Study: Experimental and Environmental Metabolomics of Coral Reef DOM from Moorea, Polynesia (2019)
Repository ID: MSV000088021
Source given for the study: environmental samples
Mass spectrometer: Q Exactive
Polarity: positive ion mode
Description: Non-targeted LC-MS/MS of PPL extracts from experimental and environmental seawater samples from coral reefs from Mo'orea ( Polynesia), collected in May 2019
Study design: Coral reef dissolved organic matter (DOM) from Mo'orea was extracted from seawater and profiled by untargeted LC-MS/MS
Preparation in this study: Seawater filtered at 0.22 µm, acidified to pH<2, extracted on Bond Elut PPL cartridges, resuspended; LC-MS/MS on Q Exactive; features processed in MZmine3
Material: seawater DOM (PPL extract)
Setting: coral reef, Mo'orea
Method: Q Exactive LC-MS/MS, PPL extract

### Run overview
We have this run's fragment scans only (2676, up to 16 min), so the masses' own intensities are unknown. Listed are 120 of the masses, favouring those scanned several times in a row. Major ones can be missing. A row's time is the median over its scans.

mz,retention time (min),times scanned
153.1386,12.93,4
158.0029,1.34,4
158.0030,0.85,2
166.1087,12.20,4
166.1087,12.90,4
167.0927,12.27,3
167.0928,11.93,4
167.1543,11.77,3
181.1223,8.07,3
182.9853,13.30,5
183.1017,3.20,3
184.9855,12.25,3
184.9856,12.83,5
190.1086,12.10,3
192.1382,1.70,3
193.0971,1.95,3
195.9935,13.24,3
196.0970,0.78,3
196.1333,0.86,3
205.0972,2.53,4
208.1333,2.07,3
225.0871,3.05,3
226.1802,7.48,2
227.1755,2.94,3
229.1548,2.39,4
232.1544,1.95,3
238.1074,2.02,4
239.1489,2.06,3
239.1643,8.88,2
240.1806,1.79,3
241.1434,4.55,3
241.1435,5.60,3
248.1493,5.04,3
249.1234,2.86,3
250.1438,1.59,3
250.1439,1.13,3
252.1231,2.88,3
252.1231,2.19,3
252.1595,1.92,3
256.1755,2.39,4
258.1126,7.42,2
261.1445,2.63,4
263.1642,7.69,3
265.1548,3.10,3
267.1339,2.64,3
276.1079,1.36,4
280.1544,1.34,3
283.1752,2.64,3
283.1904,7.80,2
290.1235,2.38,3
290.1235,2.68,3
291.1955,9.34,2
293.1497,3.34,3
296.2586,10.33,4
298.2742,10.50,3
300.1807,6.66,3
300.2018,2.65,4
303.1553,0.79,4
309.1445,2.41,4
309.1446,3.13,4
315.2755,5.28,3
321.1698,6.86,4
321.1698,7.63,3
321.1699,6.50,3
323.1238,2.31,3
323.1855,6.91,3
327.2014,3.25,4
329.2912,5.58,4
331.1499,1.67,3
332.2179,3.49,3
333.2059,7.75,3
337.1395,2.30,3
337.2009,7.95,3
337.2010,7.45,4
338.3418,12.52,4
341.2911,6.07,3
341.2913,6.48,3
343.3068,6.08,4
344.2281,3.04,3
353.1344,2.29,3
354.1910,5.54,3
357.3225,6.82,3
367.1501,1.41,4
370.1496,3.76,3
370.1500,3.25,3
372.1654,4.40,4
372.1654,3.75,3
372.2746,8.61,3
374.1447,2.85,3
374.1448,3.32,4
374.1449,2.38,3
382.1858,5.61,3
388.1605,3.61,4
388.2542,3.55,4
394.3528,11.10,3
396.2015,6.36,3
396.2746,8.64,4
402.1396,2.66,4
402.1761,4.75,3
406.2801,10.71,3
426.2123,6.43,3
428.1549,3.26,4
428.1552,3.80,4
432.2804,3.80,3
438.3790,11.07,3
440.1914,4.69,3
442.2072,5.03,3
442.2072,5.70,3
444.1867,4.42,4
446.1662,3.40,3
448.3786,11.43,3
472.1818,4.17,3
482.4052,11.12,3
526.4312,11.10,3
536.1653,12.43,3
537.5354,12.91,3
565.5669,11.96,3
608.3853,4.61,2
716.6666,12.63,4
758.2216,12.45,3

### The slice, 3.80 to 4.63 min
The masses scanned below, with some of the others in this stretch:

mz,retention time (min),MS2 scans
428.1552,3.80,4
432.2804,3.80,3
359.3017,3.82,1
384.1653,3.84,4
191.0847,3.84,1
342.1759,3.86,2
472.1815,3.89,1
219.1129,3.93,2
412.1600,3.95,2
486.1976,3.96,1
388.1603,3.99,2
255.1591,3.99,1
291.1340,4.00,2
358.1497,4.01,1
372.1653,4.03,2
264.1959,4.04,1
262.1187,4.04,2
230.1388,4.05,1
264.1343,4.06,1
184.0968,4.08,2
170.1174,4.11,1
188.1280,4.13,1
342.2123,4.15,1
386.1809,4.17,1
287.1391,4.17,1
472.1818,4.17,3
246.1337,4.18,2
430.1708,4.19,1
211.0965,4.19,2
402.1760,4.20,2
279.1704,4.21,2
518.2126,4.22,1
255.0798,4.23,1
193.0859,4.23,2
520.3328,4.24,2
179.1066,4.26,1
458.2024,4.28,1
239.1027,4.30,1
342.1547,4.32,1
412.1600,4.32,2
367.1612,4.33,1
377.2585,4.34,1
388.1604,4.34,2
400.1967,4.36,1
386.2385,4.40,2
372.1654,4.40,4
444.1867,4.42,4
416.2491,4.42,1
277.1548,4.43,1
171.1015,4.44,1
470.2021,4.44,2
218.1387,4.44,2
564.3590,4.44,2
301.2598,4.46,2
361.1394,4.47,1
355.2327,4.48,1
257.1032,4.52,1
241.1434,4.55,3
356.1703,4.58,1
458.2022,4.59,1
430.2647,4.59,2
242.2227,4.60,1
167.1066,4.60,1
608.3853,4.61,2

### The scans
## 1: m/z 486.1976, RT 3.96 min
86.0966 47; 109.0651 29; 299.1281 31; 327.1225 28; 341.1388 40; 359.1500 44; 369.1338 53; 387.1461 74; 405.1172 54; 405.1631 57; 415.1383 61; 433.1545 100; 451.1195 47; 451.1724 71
Ion formula C22H32NO11+; adduct and structure open. Confidence 0.97.
Fragment ions:
- 109.0651: C7H9O+
- 327.1225: C19H19O5+
- 341.1388: C20H21O5+
- 359.1500: C20H23O6+
- 369.1338: C21H21O6+
- 405.1172: C20H21O9+
- 405.1631: C17H27NO10+•
- 415.1383: C22H23O8+

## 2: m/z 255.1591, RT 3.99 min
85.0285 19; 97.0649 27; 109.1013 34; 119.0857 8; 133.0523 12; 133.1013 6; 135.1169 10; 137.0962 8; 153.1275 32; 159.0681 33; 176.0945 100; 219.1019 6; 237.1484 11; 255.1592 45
Ion C14H23O4+, likely [M+H]+ of C14H22O4; structure open.

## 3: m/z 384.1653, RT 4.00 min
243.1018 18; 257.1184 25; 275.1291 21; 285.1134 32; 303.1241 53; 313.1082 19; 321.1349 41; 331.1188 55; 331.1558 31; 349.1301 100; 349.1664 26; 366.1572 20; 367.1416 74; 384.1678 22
Ion C18H26NO8+, likely [M+NH4]+ of C18H22O8; structure open.

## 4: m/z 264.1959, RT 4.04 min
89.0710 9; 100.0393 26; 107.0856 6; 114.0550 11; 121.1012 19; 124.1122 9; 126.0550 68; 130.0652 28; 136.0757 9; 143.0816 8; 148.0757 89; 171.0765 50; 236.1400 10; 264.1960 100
Best ion formula, uncertain: C16H26NO2+. Confidence 0.81.
Fragment ions:
- 100.0393: C4H6NO2+
- 107.0856: C8H11+
- 114.0550: C5H8NO2+
- 121.1012: C9H13+
- 124.1122: C8H14N+
- 126.0550: C6H8NO2+
- 130.0652: C9H8N+
- 136.0757: C8H10NO+
- 148.0757: C9H10NO+
- 264.1960: C16H26NO2+ precursor

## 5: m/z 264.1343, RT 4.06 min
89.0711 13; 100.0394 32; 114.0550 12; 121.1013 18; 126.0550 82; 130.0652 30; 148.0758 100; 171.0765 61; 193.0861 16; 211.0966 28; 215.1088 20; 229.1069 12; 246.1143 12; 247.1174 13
Fragments with one fitting formula: 171.0765 C7H11N2O3+, 130.0652 C9H8N+, 126.0550 C6H8NO2+, 121.1013 C9H13+, 114.0550 C5H8NO2+, 100.0394 C4H6NO2+, 89.0711 C3H9N2O+. Ranked ion formulas (unconfirmed): C13H18N3O3+ 0.48.

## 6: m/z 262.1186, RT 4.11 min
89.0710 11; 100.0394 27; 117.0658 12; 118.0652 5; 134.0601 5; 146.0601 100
Ion C13H16N3O3+, likely [M+H]+ of C13H15N3O3; structure open. Confidence 0.78.
Fragment ions:
- 89.0710: C3H9N2O+
- 100.0394: C4H6NO2+
- 117.0658: C4H9N2O2+
- 118.0652: C8H8N+
- 134.0601: C8H8NO+
- 146.0601: C9H8NO+

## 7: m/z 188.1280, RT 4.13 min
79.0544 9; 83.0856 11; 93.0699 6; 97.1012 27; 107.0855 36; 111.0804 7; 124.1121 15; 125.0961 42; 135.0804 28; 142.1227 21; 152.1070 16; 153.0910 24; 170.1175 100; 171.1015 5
Tentatively 9-amino-9-oxononanoic acid, NC(=O)CCCCCCCC(=O)O (C9H17NO3, [M+H]+). Confidence 0.53. Likely class: Fatty Acyls.
Fragment ions:
- 79.0544: C6H7+
- 83.0856: C6H11+
- 93.0699: C7H9+
- 97.1012: C7H13+
- 107.0855: C8H11+
- 111.0804: C7H11O+
- 124.1121: C8H14N+
- 125.0961: C8H13O+
- 135.0804: C9H11O+
- 142.1227: C8H16NO+
- 152.1070: C9H14NO+
- 153.0910: C9H13O2+
- 170.1175: C9H16NO2+
- 171.1015: C9H15O3+
Chance of each structure for C9H17NO3 [M+H]+:
- 0.53 9-amino-9-oxononanoic acid, NC(=O)CCCCCCCC(=O)O
- 0.07 8-amino-7-oxononanoic acid, CC(N)C(=O)CCCCCC(=O)O
- 0.05 8-amino-2-methyl-8-oxooctanoic acid, CC(CCCCCC(N)=O)C(=O)O
- 0.35 something else

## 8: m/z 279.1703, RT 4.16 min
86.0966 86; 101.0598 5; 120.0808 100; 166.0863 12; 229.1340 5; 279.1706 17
[M+H]+ of C15H22N2O3; a weak lead is H-Leu-Phe-OH, CC(C)CC(N)C(=O)NC(Cc1ccccc1)C(=O)O or something close to it. Confidence 0.51. Likely class: Carboxylic acids and derivatives.
Fragment ions:
- 86.0966: C5H12N+
- 101.0598: C5H9O2+
- 120.0808: C8H10N+
- 166.0863: C9H12NO2+
- 229.1340: C14H17N2O+
- 279.1706: C15H23N2O3+ precursor

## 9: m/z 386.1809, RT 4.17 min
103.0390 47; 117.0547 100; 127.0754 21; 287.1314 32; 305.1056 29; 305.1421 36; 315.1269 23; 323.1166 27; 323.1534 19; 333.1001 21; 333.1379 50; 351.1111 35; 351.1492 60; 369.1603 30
Ion formula C18H28NO8+; adduct and structure open. A better scan would help confirm this. Much of the strong signal is not assigned to this ion.

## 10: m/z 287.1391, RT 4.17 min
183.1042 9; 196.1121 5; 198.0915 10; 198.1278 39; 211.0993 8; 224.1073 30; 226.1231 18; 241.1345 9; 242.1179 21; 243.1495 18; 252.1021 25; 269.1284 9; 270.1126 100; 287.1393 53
Ion C16H19N2O3+, likely [M+H]+ of C16H18N2O3; structure open. Confidence 0.91.
Fragment ions:
- 196.1121: C14H14N+
- 198.0915: C13H12NO+
- 198.1278: C14H16N+
- 224.1073: C15H14NO+
- 226.1231: C15H16NO+
- 241.1345: C15H17N2O+
- 242.1179: C15H16NO2+
- 243.1495: C15H19N2O+
- 252.1021: C16H14NO2+
- 269.1284: C16H17N2O2+
- 270.1126: C16H16NO3+
- 287.1393: C16H19N2O3+ precursor

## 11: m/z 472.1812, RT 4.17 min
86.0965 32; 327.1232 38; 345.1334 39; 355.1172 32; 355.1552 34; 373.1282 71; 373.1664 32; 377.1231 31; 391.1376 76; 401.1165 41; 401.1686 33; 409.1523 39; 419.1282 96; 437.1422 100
Ion formula C21H30NO11+; adduct and structure open. Confidence 1.00.
Fragment ions:
- 327.1232: C19H19O5+
- 345.1334: C19H21O6+
- 355.1172: C20H19O6+
- 373.1282: C20H21O7+
- 377.1231: C19H21O8+
- 401.1686: C18H27NO9+•

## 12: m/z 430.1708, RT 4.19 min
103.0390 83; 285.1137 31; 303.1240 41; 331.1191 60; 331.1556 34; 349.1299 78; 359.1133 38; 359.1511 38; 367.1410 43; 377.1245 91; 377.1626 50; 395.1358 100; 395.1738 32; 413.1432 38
Ion C19H28NO10+, likely [M+NH4]+ of C19H24O10; structure open.

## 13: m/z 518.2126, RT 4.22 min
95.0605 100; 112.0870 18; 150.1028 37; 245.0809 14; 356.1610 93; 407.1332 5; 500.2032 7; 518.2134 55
Best ion formula, uncertain: C25H32N3O9+. Confidence 0.52.
Fragment ions:
- 95.0605: C5H7N2+
- 112.0870: C5H10N3+
- 150.1028: C8H12N3+
- 245.0809: C14H13O4+
- 356.1610: C19H22N3O4+
- 407.1332: C20H23O9+
- 500.2032: C25H30N3O8+
- 518.2134: C25H32N3O9+ precursor

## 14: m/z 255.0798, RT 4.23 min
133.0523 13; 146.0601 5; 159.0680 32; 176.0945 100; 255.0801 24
Ion C11H15N2O3S+, likely [M+H]+ of C11H14N2O3S; structure open. Confidence 0.92. Likely class: Indoles and derivatives.
Fragment ions:
- 133.0523: C8H7NO+•
- 146.0601: C9H8NO+
- 159.0680: C10H9NO+•
- 176.0945: C10H12N2O+•
- 255.0801: C11H15N2O3S+ precursor

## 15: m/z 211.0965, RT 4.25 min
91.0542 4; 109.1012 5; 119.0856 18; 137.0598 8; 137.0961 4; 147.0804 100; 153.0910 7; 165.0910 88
Ion formula C11H15O4+; adduct and structure open. Confidence 1.00.
Fragment ions:
- 91.0542: C7H7+
- 109.1012: C8H13+
- 119.0856: C9H11+
- 137.0598: C8H9O2+
- 137.0961: C9H13O+
- 147.0804: C10H11O+
- 153.0910: C9H13O2+
- 165.0910: C10H13O2+

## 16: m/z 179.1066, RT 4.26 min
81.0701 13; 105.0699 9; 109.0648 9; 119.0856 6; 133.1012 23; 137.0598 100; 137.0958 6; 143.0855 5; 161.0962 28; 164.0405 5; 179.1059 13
Ion formula C11H15O2+; adduct and structure open. Confidence 1.00.
Fragment ions:
- 81.0701: C6H9+
- 105.0699: C8H9+
- 109.0648: C7H9O+
- 119.0856: C9H11+
- 133.1012: C10H13+
- 137.0598: C8H9O2+
- 137.0958: C9H13O+
- 143.0855: C11H11+
- 161.0962: C11H13O+
- 179.1059: C11H15O2+ precursor

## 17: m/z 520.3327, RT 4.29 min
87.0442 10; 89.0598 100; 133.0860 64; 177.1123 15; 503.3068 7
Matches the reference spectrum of undecaethylene glycol. Formula C22H46O12, ion [M+NH4]+, structure OCCOCCOCCOCCOCCOCCOCCOCCOCCOCCOCCO. Compound class: Organic oxygen compounds > Organooxygen compounds.
Fragment ions:
- 87.0442: C4H7O2+
- 89.0598: C4H9O2+ (*CCOCCO)
- 133.0860: C6H13O3+ (*CCOCCOCCO)
- 177.1123: C8H17O4+ (*CCOCCOCCOCCO)
- 503.3068: C22H47O12+

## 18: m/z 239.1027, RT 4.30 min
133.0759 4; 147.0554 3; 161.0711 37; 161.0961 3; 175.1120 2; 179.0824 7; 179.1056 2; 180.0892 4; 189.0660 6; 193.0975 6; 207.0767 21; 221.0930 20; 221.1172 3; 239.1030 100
Ion C11H15N2O4+, likely [M+H]+ of C11H14N2O4; structure open. Confidence 0.98.
Fragment ions:
- 133.0759: C8H9N2+
- 147.0554: C8H7N2O+
- 161.0711: C9H9N2O+
- 179.0824: C9H11N2O2+
- 180.0892: C9H12N2O2+•
- 189.0660: C10H9N2O2+
- 193.0975: C10H13N2O2+
- 207.0767: C10H11N2O3+
- 221.0930: C11H13N2O3+
- 239.1030: C11H15N2O4+ precursor
Chance of each structure for C11H14N2O4 [M+H]+:
- 0.17 3-[5-(3-methoxy-3-oxopropyl)pyrazin-2-yl]propanoic acid, COC(=O)CCc1cnc(CCC(=O)O)cn1
- 0.83 something else

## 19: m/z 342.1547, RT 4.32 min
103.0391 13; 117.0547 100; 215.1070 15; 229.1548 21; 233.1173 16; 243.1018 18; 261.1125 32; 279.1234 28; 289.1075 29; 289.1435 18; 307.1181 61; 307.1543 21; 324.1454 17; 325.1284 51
Ion formula C16H24NO7+; adduct and structure open. Confidence 1.00.
Fragment ions:
- 103.0391: C4H7O3+
- 117.0547: C5H9O3+
- 215.1070: C14H15O2+
- 233.1173: C14H17O3+
- 243.1018: C15H15O3+
- 261.1125: C15H17O4+
- 279.1234: C15H19O5+
- 289.1075: C16H17O5+
- 307.1181: C16H19O6+
- 325.1284: C16H21O7+

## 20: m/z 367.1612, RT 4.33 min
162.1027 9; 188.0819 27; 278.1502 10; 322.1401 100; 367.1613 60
Best ion formula, uncertain: C16H23N4O6+. Confidence 0.76.
Fragment ions:
- 162.1027: C9H12N3+
- 188.0819: C10H10N3O+
- 278.1502: C14H20N3O3+
- 322.1401: C15H20N3O5+
- 367.1613: C16H23N4O6+ precursor

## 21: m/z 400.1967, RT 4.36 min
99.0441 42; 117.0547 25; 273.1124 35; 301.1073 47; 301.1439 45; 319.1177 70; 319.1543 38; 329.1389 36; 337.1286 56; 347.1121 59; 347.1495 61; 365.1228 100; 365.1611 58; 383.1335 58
Ion C19H30NO8+, likely [M+NH4]+ of C19H26O8; structure open. Confidence 0.93.
Fragment ions:
- 99.0441: C5H7O2+
- 117.0547: C5H9O3+
- 273.1124: C16H17O4+
- 301.1073: C17H17O5+
- 301.1439: C18H21O4+
- 319.1177: C17H19O6+
- 319.1543: C18H23O5+
- 329.1389: C19H21O5+
- 337.1286: C17H21O7+
- 347.1495: C19H23O6+

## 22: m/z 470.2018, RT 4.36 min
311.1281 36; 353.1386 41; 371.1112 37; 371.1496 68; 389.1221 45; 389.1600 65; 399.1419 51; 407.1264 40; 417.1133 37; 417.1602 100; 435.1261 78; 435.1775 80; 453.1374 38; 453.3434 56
Ion formula C22H32NO10+; adduct and structure open.

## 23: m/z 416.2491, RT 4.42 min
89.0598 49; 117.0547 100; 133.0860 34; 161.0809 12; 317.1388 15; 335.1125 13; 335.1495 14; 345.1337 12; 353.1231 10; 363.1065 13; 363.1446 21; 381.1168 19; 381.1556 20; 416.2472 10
[M+NH4]+ of C17H34O10; a weak lead is COC(=O)COCCOCCOCCOCCOCCOCCOCCO or something close to it. Confidence 0.52. Likely class: Carboxylic acids and derivatives.
Fragment ions:
- 89.0598: C4H9O2+
- 117.0547: C5H9O3+
- 133.0860: C6H13O3+
- 161.0809: C7H13O4+
- 416.2472: C17H38NO10+ precursor
Chance of each structure for C17H34O10 [M+NH4]+:
- 0.38 COC(=O)COCCOCCOCCOCCOCCOCCOCCO
- 0.62 something else

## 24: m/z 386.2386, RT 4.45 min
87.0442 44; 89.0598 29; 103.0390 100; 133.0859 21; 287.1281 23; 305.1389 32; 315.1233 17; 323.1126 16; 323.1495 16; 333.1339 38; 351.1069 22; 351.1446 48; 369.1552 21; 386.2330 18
Ion C16H36NO9+, likely [M+NH4]+ of C16H32O9; structure open. Much of the strong signal is not assigned to this ion.

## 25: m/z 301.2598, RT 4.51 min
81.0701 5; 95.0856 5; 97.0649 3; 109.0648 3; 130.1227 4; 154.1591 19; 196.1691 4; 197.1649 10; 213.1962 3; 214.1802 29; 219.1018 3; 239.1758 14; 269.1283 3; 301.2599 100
Fragments with one fitting formula: 154.1591 C10H20N+, 130.1227 C7H16NO+, 97.0649 C6H9O+, 95.0856 C7H11+, 81.0701 C6H9+. Ranked ion formulas (unconfirmed): C15H33N4O2+ 0.17.

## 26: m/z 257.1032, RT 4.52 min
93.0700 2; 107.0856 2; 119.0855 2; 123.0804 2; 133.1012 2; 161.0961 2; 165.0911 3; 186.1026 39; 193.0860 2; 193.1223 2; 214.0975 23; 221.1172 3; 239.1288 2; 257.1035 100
[M+H]+ of C13H12N4O2; a weak lead is Lumiflavin, Cc1cc2nc3c(O)nc(=O)nc-3n(C)c2cc1C or something close to it. Confidence 0.52.
Fragment ions:
- 93.0700: C7H9+
- 119.0855: C9H11+
- 133.1012: C10H13+
- 161.0961: C11H13O+
- 186.1026: C11H12N3+
- 214.0975: C12H12N3O+
- 257.1035: C13H13N4O2+ precursor
Chance of each structure for C13H12N4O2 [M+H]+:
- 0.18 Lumiflavin, Cc1cc2nc3c(O)nc(=O)nc-3n(C)c2cc1C
- 0.82 something else

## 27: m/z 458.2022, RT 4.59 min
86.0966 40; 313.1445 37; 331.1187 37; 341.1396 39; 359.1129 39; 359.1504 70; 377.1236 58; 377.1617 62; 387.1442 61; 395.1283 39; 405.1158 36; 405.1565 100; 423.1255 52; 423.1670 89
Ion formula C21H32NO10+; adduct and structure open.

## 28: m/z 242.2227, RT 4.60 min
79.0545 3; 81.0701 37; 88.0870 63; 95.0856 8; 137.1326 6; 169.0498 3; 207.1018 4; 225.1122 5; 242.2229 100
Best ion formula, uncertain: C13H28N3O+. Confidence 0.78.
Fragment ions:
- 79.0545: C6H7+
- 81.0701: C6H9+
- 88.0870: C3H10N3+
- 95.0856: C7H11+
- 137.1326: C10H17+
- 242.2229: C13H28N3O+ precursor

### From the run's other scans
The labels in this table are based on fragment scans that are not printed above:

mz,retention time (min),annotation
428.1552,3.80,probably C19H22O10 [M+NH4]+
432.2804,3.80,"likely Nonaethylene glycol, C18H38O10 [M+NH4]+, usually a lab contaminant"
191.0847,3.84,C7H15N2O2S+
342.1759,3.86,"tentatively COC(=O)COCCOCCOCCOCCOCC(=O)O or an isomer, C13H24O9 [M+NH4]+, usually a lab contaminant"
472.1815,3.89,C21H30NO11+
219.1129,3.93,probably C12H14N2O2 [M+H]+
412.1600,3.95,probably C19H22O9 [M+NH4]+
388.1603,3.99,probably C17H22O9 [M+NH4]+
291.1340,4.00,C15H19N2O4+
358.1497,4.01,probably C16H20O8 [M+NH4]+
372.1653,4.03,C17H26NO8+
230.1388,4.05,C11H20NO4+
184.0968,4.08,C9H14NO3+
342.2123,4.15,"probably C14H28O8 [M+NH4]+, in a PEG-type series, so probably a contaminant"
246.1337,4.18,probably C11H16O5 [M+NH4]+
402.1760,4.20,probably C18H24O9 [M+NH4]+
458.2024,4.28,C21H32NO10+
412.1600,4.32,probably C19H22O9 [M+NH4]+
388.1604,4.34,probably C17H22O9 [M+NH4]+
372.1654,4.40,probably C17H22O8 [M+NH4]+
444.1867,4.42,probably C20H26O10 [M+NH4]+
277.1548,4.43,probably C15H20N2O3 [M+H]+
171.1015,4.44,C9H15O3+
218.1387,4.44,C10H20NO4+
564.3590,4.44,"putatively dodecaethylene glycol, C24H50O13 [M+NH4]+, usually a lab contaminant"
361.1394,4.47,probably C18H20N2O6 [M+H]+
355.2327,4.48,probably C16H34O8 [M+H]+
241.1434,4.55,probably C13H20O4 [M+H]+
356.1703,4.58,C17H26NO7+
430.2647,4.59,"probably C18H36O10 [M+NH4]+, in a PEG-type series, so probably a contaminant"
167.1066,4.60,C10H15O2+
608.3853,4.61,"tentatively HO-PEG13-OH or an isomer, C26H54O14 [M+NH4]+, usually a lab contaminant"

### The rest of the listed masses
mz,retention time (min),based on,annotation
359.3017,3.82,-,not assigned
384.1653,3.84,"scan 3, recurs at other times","probably C18H22O8 [M+NH4]+ (perhaps background, or a peak's tail)"
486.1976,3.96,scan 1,C22H32NO11+
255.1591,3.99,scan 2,probably C14H22O4 [M+H]+
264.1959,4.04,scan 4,tentatively C16H26NO2+
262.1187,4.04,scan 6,probably C13H15N3O3 [M+H]+
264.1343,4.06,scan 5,not assigned
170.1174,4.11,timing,probably [M+H-H2O]+ of the molecule that gives 188.1280 (tentatively 9-amino-9-oxononanoic acid)
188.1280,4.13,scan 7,"tentatively 9-amino-9-oxononanoic acid, C9H17NO3 [M+H]+"
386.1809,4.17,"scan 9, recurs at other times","probably C18H28NO8+ (the spectrum may be mixed) (perhaps background, or a peak's tail)"
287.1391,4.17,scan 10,probably C16H18N2O3 [M+H]+
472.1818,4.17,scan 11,C21H30NO11+
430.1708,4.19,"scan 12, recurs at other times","probably C19H24O10 [M+NH4]+ (perhaps background, or a peak's tail)"
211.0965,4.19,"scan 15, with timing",probably [M+H-H2O]+ of the molecule that gives 246.1337 (C11H16O5)
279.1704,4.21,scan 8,"tentatively H-Leu-Phe-OH or an isomer, C15H22N2O3 [M+H]+"
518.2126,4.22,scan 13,tentatively C25H32N3O9+
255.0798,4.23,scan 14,probably C11H14N2O3S [M+H]+
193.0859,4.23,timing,probably [M+H-2H2O]+ of the molecule that gives 246.1337 (C11H16O5)
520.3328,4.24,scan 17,"putatively undecaethylene glycol, C22H46O12 [M+NH4]+, usually a lab contaminant"
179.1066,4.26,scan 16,C11H15O2+
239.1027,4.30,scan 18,probably C11H14N2O4 [M+H]+
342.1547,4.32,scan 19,C16H24NO7+
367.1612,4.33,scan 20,tentatively C16H23N4O6+
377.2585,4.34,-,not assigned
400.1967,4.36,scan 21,probably C19H26O8 [M+NH4]+
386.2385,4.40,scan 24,"probably C16H32O9 [M+NH4]+ (the spectrum may be mixed), in a PEG-type series, so probably a contaminant"
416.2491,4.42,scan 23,"tentatively COC(=O)COCCOCCOCCOCCOCCOCCOCCO or an isomer, C17H34O10 [M+NH4]+, usually a lab contaminant"
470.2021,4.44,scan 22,probably C22H32NO10+
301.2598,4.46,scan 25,not assigned
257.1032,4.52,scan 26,"tentatively Lumiflavin or an isomer, C13H12N4O2 [M+H]+"
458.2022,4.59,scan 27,probably C21H32NO10+
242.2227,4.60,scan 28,tentatively C13H28N3O+

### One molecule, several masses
- At 4.13 min, 2 masses probably come from one molecule, tentatively 9-amino-9-oxononanoic acid (C9H17NO3): 188.1280 [M+H]+ and 170.1174 [M+H-H2O]+.
- At 4.18 min, 3 masses probably come from one molecule, C11H16O5: 246.1337 [M+NH4]+, 211.0965 [M+H-H2O]+ and 193.0859 [M+H-2H2O]+.